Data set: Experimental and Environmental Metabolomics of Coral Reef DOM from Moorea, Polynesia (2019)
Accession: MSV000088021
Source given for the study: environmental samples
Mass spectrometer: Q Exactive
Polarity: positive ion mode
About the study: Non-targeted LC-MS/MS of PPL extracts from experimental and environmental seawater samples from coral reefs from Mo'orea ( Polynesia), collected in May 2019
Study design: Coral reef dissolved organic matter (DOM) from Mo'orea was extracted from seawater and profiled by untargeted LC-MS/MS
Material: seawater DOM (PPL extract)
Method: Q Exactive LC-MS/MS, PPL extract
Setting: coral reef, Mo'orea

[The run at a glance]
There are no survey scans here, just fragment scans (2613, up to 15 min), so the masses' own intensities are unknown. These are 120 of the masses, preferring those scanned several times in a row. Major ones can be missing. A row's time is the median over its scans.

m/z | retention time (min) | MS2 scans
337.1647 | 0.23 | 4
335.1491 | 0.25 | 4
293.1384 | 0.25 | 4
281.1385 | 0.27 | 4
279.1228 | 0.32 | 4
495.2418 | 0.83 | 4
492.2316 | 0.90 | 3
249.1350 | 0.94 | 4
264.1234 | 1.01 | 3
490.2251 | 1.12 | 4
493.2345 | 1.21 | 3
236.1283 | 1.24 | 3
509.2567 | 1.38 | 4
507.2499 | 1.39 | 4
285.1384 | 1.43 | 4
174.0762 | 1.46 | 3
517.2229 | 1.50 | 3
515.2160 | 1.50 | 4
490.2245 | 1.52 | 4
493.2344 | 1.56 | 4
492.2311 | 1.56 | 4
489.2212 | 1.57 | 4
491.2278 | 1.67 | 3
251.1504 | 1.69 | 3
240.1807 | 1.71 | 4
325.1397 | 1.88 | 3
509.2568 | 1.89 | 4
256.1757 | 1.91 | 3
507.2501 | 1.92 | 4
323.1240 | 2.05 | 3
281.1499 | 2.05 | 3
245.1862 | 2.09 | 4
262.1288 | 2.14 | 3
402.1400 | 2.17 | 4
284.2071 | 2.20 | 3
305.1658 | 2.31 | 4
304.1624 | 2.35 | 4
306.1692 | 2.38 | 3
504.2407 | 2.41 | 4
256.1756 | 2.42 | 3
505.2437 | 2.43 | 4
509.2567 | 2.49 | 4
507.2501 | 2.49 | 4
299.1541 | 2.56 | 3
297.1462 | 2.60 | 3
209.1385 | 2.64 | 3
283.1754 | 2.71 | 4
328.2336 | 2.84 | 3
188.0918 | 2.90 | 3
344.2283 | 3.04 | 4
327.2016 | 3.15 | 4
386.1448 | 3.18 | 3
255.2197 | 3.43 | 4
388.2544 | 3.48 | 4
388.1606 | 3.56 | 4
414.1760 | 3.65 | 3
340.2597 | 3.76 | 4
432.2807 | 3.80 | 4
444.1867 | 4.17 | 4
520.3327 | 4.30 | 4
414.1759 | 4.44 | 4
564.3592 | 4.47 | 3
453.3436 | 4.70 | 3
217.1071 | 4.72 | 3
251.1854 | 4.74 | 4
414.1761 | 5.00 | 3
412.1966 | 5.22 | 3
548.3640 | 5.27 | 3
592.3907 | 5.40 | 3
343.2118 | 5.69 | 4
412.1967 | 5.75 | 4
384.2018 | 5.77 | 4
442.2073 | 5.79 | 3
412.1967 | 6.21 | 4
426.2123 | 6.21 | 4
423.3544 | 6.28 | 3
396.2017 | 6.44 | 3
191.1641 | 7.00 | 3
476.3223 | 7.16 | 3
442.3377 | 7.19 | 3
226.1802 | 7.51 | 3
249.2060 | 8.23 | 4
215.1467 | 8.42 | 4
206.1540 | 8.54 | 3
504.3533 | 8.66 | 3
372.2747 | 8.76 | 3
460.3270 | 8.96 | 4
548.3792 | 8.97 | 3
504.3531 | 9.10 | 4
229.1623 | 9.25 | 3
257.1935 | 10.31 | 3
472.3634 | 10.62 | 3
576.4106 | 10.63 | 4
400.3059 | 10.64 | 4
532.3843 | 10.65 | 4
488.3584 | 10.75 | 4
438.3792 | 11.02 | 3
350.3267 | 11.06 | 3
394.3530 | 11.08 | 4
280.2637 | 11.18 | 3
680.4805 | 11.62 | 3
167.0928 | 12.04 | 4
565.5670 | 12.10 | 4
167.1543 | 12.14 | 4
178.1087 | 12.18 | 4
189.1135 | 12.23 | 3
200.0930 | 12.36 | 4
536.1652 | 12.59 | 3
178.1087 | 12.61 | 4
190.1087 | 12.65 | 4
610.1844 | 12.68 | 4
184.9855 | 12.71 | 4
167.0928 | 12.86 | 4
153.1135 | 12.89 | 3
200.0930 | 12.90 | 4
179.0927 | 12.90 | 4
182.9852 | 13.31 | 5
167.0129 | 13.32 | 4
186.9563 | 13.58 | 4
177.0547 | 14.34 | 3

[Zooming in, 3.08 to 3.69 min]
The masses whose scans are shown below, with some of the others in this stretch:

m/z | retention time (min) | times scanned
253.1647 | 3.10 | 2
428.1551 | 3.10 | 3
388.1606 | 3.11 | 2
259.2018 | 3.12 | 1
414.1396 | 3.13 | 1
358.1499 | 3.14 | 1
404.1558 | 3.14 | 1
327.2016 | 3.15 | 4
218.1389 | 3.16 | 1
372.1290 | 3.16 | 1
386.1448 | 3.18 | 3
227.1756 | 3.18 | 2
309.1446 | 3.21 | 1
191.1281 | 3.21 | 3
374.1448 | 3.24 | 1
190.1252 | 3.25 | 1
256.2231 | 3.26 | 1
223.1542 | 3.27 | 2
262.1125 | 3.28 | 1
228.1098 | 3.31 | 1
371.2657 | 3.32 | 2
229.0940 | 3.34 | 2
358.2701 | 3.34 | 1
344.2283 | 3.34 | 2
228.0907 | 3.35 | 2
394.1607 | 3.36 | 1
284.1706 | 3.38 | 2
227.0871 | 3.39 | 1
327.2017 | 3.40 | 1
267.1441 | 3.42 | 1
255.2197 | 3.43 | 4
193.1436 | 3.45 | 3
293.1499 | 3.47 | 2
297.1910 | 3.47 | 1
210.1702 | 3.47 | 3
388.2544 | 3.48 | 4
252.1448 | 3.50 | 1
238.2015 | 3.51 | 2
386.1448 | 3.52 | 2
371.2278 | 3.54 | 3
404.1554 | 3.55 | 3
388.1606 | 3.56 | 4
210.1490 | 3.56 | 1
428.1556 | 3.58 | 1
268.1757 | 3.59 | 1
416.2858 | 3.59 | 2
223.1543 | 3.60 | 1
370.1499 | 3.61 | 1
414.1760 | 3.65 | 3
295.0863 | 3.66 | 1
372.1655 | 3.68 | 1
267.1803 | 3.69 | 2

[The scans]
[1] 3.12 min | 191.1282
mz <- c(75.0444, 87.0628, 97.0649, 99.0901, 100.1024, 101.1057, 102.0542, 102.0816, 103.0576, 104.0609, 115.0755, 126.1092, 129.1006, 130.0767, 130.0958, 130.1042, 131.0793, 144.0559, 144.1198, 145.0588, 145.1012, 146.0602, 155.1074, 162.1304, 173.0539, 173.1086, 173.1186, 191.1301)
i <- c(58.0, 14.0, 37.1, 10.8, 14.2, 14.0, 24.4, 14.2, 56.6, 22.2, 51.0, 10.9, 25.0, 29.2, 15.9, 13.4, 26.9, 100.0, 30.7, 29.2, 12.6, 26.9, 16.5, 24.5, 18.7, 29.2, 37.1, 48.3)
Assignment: Mass differences fit H2O to 173.1186, 2 H2O to 155.1074. Low-mass fragments fit 115.0755 C6H11O2+, 75.0444 C3H7O2+. No confident formula. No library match.

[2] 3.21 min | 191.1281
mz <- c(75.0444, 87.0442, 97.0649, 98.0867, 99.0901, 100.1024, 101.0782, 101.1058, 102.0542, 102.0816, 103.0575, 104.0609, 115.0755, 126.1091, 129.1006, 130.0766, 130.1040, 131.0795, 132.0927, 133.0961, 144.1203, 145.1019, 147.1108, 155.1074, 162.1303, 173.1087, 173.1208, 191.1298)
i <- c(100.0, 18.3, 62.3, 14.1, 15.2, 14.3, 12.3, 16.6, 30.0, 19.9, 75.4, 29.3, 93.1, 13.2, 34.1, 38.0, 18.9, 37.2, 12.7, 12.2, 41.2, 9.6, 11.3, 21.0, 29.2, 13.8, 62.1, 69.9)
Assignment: Mass differences fit 2 H2O to 155.1074. Low-mass fragments fit 115.0755 C6H11O2+, 87.0442 C4H7O2+, 75.0444 C3H7O2+. No confident formula. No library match.

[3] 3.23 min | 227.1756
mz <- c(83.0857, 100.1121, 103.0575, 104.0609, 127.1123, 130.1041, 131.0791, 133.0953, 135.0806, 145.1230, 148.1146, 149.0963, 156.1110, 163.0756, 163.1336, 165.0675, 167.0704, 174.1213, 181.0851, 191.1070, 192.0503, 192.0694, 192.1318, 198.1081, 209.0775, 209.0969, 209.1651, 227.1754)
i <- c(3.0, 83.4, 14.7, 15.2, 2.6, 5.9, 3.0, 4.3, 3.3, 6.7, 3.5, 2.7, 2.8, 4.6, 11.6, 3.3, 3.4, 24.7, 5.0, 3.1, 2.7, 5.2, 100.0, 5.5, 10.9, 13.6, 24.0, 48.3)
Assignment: Best ion formula, uncertain: C12H23N2O2+.

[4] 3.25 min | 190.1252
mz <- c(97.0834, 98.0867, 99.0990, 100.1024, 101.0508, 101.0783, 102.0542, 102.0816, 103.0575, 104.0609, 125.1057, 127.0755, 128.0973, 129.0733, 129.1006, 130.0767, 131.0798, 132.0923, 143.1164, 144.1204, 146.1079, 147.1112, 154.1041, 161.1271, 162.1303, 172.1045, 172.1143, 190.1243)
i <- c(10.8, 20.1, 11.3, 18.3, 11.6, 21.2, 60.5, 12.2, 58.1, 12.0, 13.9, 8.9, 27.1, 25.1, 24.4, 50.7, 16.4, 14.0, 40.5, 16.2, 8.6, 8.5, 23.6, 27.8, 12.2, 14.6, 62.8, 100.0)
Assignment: Mass differences fit H2O to 172.1143, 2 H2O to 154.1041. No confident formula. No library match.

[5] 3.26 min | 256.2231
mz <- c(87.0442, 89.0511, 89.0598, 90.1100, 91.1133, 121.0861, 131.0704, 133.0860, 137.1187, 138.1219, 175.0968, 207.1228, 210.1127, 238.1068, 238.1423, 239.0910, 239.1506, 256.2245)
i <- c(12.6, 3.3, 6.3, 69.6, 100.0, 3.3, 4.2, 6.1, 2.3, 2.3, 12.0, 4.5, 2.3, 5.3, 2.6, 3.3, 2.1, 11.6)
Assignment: No confident formula. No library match.

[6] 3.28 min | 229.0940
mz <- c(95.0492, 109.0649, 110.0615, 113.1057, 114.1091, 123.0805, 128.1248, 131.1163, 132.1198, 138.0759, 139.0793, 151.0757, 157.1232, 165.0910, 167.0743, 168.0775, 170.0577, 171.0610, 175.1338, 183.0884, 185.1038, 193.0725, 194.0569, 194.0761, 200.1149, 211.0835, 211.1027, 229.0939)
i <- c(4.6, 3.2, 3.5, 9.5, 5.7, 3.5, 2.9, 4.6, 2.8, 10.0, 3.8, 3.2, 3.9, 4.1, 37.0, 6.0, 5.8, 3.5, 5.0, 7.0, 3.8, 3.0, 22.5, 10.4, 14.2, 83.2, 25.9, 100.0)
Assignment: Mass differences fit H2O to 211.0835, H2O + NH3 to 194.0569. Low-mass fragments fit 95.0492 C6H7O+. No confident formula. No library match.

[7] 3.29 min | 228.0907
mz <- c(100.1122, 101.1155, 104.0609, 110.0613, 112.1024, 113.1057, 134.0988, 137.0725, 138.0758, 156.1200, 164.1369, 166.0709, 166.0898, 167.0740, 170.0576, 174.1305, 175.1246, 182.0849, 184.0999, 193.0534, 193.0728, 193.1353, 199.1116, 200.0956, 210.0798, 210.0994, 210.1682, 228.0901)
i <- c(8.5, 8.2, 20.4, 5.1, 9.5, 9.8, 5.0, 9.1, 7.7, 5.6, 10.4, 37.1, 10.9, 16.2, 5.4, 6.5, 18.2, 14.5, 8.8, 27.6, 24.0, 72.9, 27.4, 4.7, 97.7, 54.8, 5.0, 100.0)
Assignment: Mass differences fit H2O to 210.0798, H2O + NH3 to 193.0534, CH2O2 to 182.0849. Low-mass fragments fit 100.1122 C6H14N+. No confident formula. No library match.

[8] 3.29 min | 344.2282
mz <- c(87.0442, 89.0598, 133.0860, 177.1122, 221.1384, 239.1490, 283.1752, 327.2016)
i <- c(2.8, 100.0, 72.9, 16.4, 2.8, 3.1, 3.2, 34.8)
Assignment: [M+NH4]+ of C14H30O8: heptaethylene glycol, OCCOCCOCCOCCOCCOCCOCCO. Confidence 0.96. Likely class: Organooxygen compounds.
Structure candidates for C14H30O8 [M+NH4]+, most likely first:
- heptaethylene glycol, OCCOCCOCCOCCOCCOCCOCCO: 0.96
- other: 0.04
Annotated peaks:
- 327.2016 C14H31O8+ (loss of NH3)
- 177.1122 C8H17O4+ (*CCOCCOCCOCCO)
- 133.0860 C6H13O3+ (*CCOCCOCCO)
- 89.0598 C4H9O2+ (*CCOCCO)

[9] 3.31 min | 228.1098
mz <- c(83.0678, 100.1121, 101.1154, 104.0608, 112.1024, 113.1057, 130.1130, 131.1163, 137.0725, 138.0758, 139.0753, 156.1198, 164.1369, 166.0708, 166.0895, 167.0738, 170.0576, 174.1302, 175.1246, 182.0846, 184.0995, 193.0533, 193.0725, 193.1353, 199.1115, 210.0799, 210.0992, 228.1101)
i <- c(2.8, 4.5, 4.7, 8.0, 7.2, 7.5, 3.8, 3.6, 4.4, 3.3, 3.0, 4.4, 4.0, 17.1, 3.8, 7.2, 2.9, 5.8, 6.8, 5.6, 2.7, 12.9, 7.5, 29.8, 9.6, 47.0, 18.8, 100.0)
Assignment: Mass differences fit H2O to 210.0992, H2O + NH3 to 193.0725. No confident formula. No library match.

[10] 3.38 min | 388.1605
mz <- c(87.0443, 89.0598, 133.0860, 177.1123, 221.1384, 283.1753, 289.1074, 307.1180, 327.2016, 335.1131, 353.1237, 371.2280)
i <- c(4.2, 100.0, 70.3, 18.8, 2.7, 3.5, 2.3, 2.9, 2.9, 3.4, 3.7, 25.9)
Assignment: Likely formula C17H22O9 ([M+NH4]+, ion C17H26NO9+). Confidence 0.87.
Annotated peaks:
- 177.1123 C8H17O4+
- 133.0860 C6H13O3+
- 89.0598 C4H9O2+
- 87.0443 C4H7O2+

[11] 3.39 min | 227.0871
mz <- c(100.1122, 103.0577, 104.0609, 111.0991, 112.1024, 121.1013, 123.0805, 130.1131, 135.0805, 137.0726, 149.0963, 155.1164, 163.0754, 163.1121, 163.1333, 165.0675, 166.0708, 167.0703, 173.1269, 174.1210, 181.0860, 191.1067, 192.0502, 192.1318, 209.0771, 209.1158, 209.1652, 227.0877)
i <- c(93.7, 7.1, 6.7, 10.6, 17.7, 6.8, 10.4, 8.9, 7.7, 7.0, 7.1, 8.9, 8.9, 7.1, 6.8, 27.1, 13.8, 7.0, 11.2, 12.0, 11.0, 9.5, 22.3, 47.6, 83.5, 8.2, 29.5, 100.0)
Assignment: Mass differences fit H2O to 209.0771, H2O + NH3 to 192.0502. No confident formula. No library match.

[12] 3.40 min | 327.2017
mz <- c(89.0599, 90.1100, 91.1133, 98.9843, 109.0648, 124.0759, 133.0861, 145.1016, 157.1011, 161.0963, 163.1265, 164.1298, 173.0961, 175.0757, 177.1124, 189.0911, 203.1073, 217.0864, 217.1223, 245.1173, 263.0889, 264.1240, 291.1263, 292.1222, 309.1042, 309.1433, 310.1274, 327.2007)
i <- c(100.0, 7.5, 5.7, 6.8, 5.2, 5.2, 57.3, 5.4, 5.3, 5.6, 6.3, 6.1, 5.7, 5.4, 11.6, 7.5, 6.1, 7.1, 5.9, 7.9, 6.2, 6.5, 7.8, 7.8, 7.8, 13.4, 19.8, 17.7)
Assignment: Elutes with scan 8, and together they fit one molecule, C14H30O8, as [M+NH4]+ there and [M+H]+ here. [M+H]+ of C14H30O8; best candidate, uncertain: heptaethylene glycol, OCCOCCOCCOCCOCCOCCOCCO. This scan alone may not settle the call. Confidence 0.58.
Structure candidates for C14H30O8 [M+H]+, most likely first:
- heptaethylene glycol, OCCOCCOCCOCCOCCOCCOCCO: 0.58
- other: 0.42
Annotated peaks:
- 327.2007 precursor
- 177.1124 C8H17O4+
- 175.0757 C11H11O2+
- 173.0961 C12H13O+
- 161.0963 C11H13O+
- 157.1011 C12H13+
- 145.1016 C11H13+
- 133.0861 C6H13O3+
- 109.0648 C7H9O+
- 89.0599 C4H9O2+

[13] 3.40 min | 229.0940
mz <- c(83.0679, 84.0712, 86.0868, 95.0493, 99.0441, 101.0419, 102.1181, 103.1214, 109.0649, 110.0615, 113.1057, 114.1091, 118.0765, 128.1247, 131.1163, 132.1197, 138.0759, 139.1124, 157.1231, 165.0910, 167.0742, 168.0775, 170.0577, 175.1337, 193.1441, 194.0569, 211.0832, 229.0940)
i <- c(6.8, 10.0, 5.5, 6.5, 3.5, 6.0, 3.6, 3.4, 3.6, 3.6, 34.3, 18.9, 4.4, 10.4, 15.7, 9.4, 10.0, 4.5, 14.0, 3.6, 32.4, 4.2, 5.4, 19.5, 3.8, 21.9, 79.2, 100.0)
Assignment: Mass differences fit H2O to 211.0832, H2O + NH3 to 194.0569, H3PO4 to 131.1163. Low-mass fragments fit 95.0493 C6H7O+. No confident formula. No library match.

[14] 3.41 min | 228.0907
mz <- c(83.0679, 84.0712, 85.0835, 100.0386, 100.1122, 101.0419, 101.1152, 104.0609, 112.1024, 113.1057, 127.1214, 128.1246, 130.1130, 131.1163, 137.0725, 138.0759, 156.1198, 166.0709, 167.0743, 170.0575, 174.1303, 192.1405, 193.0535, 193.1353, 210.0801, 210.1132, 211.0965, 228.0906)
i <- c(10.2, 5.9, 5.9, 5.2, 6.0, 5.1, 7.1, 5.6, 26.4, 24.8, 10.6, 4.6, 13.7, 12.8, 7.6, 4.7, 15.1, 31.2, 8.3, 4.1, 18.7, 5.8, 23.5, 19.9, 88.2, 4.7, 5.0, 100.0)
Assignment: Mass differences fit H2O to 210.0801, H2O + NH3 to 193.0535, H3PO4 to 130.1130. Low-mass fragments fit 100.1122 C6H14N+. Ranked ion formulas (unconfirmed): C7H18NO5S+, score 0.21. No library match.

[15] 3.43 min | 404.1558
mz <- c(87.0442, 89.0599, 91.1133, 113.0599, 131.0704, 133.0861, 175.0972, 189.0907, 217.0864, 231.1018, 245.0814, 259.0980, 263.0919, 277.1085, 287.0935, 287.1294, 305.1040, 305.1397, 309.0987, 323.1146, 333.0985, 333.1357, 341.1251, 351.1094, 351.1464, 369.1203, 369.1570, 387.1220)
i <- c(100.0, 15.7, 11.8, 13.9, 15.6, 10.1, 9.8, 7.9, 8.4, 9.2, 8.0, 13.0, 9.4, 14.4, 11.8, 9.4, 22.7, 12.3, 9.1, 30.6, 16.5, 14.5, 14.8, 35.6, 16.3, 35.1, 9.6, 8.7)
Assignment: Likely formula C17H22O10 ([M+NH4]+, ion C17H26NO10+).

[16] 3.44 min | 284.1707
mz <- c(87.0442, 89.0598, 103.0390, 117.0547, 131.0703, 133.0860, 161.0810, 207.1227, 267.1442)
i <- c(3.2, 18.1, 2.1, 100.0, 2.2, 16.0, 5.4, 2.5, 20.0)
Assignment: [M+NH4]+ of C11H22O7; best candidate, uncertain: COC(=O)COCCOCCOCCOCCO. Confidence 0.69. Likely class: Carboxylic acids and derivatives.
Structure candidates for C11H22O7 [M+NH4]+, most likely first:
- COC(=O)COCCOCCOCCOCCO: 0.69
- other: 0.31
Annotated peaks:
- 267.1442 C11H23O7+ (loss of NH3)
- 133.0860 C6H13O3+
- 117.0547 C5H9O3+
- 89.0598 C4H9O2+

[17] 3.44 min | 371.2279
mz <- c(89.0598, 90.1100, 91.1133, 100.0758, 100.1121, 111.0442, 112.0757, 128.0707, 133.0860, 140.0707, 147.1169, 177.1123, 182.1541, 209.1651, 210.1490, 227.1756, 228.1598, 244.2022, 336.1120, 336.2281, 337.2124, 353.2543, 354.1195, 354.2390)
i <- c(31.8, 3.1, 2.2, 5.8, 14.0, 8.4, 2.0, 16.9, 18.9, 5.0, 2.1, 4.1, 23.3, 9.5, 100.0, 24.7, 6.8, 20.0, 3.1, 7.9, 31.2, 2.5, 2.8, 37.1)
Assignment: Ion formula C16H35O9+; adduct and structure open. Much of the strong signal is not assigned to this ion.

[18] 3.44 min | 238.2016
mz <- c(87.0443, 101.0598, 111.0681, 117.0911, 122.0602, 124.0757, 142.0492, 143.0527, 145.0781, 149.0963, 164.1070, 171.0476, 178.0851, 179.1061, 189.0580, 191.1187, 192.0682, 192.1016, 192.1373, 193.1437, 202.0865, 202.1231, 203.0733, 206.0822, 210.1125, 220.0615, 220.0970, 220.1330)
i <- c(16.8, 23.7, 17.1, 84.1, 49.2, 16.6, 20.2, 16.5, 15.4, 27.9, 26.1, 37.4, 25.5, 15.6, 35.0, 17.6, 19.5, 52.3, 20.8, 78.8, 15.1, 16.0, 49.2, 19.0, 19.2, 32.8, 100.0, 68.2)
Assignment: Best ion formula, uncertain: C11H28NO4+. This scan alone may not settle the call.

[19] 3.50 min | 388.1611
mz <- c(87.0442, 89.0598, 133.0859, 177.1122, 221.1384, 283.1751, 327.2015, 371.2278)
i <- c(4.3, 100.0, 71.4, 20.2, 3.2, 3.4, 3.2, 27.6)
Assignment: Likely formula C17H22O9 ([M+NH4]+, ion C17H26NO9+). Confidence 0.87.
Annotated peaks:
- 177.1122 C8H17O4+
- 133.0859 C6H13O3+
- 89.0598 C4H9O2+
- 87.0442 C4H7O2+

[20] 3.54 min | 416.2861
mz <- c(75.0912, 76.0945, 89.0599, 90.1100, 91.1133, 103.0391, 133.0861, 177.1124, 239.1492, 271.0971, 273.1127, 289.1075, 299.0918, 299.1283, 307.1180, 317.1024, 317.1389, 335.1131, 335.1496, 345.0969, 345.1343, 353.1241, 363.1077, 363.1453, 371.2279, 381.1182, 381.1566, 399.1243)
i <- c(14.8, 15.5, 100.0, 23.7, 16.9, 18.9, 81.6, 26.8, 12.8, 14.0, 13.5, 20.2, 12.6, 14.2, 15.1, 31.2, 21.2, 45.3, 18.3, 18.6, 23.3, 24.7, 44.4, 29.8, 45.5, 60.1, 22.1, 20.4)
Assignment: Ion formula C18H42NO9+; adduct and structure open. This scan alone may not settle the call. Much of the strong signal is not assigned to this ion.

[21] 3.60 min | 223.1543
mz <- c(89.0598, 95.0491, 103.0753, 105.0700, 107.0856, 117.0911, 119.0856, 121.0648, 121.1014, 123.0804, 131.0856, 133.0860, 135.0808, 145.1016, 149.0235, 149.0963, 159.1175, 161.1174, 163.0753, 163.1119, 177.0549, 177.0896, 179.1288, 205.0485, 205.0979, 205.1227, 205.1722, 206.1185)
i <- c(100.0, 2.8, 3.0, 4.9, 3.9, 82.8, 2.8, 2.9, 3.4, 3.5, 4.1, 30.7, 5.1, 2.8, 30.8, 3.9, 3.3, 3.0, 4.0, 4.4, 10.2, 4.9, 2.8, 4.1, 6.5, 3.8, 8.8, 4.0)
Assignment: [M+H]+ of C10H22O5; best candidate, uncertain: 3,6,9,12-Tetraoxatetradecan-1-ol, CCOCCOCCOCCOCCO. Confidence 0.57. Likely class: Organooxygen compounds.
Structure candidates for C10H22O5 [M+H]+, most likely first:
- 3,6,9,12-Tetraoxatetradecan-1-ol, CCOCCOCCOCCOCCO: 0.57
- other: 0.43
Annotated peaks:
- 135.0808 C9H11O+
- 133.0860 C6H13O3+ (loss of C4H10O2)
- 117.0911 C6H13O2+
- 105.0700 C8H9+
- 89.0598 C4H9O2+

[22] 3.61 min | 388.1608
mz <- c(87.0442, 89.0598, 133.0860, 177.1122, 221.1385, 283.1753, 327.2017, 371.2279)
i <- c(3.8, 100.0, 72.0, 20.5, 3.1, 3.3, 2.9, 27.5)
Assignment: Likely formula C17H22O9 ([M+NH4]+, ion C17H26NO9+). Confidence 0.87.
Annotated peaks:
- 177.1122 C8H17O4+
- 133.0860 C6H13O3+
- 89.0598 C4H9O2+

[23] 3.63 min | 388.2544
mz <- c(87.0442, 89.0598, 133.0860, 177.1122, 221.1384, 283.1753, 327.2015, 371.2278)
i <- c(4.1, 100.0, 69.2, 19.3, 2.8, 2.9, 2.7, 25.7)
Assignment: [M+NH4]+ of C16H34O9: Octaethylene glycol, OCCOCCOCCOCCOCCOCCOCCOCCO. Confidence 0.91.
Structure candidates for C16H34O9 [M+NH4]+, most likely first:
- Octaethylene glycol, OCCOCCOCCOCCOCCOCCOCCOCCO: 0.91
- other: 0.09
Annotated peaks:
- 371.2278 C16H35O9+ (loss of NH3)
- 177.1122 C8H17O4+ (*CCOCCOCCOCCO)
- 133.0860 C6H13O3+ (*CCOCCOCCO)
- 89.0598 C4H9O2+ (*CCOCCO)
- 87.0442 C4H7O2+

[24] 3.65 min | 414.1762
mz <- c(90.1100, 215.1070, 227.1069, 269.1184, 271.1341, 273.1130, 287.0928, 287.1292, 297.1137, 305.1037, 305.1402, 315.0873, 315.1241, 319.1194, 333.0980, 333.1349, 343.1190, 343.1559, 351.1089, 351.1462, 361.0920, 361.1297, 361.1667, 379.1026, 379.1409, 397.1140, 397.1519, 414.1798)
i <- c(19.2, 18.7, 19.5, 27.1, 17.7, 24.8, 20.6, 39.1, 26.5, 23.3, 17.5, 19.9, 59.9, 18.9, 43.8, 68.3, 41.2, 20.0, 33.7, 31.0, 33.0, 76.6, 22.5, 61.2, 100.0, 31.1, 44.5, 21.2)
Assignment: Likely formula C19H24O9 ([M+NH4]+, ion C19H28NO9+).

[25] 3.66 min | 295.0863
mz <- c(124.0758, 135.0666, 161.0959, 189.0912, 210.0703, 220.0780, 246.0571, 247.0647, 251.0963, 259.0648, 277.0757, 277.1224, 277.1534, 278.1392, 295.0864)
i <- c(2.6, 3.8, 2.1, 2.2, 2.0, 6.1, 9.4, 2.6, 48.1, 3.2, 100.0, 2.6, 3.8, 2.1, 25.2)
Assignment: Likely formula C12H14N4O3S ([M+H]+, ion C12H15N4O3S+). Confidence 0.91.
Annotated peaks:
- 295.0864 precursor
- 277.0757 C12H13N4O2S+ (loss of H2O)
- 251.0963 C11H15N4OS+ (loss of CO2)

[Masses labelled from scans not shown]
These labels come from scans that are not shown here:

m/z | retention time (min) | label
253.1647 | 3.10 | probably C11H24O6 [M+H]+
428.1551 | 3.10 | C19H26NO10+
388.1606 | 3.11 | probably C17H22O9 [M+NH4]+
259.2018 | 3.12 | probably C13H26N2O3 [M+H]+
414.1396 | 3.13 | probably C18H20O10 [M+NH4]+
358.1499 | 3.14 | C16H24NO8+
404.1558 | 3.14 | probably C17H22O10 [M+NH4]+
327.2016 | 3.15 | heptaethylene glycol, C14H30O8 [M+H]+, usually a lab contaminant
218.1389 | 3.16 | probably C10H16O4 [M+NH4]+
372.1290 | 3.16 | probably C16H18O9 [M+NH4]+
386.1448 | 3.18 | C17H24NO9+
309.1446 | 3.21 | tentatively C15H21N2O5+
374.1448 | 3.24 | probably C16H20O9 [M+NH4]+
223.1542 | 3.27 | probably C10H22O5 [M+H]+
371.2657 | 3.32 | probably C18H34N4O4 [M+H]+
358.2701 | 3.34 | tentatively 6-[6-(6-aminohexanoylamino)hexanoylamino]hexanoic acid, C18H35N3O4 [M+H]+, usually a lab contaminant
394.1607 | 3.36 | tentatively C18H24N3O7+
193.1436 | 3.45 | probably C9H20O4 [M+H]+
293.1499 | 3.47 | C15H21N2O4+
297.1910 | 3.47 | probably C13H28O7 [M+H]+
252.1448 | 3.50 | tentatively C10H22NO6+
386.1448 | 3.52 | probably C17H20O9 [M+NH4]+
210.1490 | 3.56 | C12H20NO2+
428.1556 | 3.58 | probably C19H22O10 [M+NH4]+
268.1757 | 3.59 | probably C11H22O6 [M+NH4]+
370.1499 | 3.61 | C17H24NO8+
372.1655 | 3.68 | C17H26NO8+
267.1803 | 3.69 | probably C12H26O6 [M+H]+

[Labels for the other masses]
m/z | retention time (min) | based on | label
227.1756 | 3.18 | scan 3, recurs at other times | tentatively C12H23N2O2+ (perhaps background, or a peak's tail)
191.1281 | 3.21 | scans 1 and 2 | unknown
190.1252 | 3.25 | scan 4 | unknown
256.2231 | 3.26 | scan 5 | unknown
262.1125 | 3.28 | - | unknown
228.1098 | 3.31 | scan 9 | unknown
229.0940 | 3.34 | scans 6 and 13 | unknown
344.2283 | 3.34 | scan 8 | heptaethylene glycol, C14H30O8 [M+NH4]+, usually a lab contaminant
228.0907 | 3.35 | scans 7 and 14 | unknown
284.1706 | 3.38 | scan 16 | tentatively COC(=O)COCCOCCOCCOCCO, C11H22O7 [M+NH4]+, usually a lab contaminant
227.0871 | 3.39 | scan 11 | unknown
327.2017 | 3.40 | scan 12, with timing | probably [M+H]+ of the molecule that gives 344.2283 (heptaethylene glycol), usually a lab contaminant
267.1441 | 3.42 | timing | probably [M+H]+ of the molecule that gives 284.1706 (tentatively COC(=O)COCCOCCOCCOCCO), usually a lab contaminant
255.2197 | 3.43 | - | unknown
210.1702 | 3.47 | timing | probably [M+NH4]+ of the molecule that gives 193.1436 (C9H20O4)
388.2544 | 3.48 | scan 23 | Octaethylene glycol, C16H34O9 [M+NH4]+, usually a lab contaminant
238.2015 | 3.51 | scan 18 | tentatively C11H28NO4+
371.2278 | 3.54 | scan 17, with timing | probably [M+H]+ of the molecule that gives 388.2544 (Octaethylene glycol), usually a lab contaminant
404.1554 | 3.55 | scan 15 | probably C17H22O10 [M+NH4]+
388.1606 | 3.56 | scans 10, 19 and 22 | probably C17H22O9 [M+NH4]+
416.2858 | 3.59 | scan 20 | probably C18H42NO9+ (the spectrum may be mixed), in a PEG-type series, so probably a contaminant
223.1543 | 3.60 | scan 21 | tentatively 3,6,9,12-Tetraoxatetradecan-1-ol, C10H22O5 [M+H]+, usually a lab contaminant
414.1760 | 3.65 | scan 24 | probably C19H24O9 [M+NH4]+
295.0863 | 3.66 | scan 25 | probably C12H14N4O3S [M+H]+

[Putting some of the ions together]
- At 3.34 min, 2 masses probably come from one molecule, heptaethylene glycol (C14H30O8), usually a lab contaminant: 344.2283 [M+NH4]+ and 327.2017 [M+H]+.
- At 3.38 min, 2 masses probably come from one molecule, tentatively COC(=O)COCCOCCOCCOCCO (C11H22O7), usually a lab contaminant: 284.1706 [M+NH4]+ and 267.1441 [M+H]+.
- At 3.45 min, 2 masses probably come from one molecule, C9H20O4: 193.1436 [M+H]+ and 210.1702 [M+NH4]+.
- At 3.48 min, 2 masses probably come from one molecule, Octaethylene glycol (C16H34O9), usually a lab contaminant: 388.2544 [M+NH4]+ and 371.2278 [M+H]+.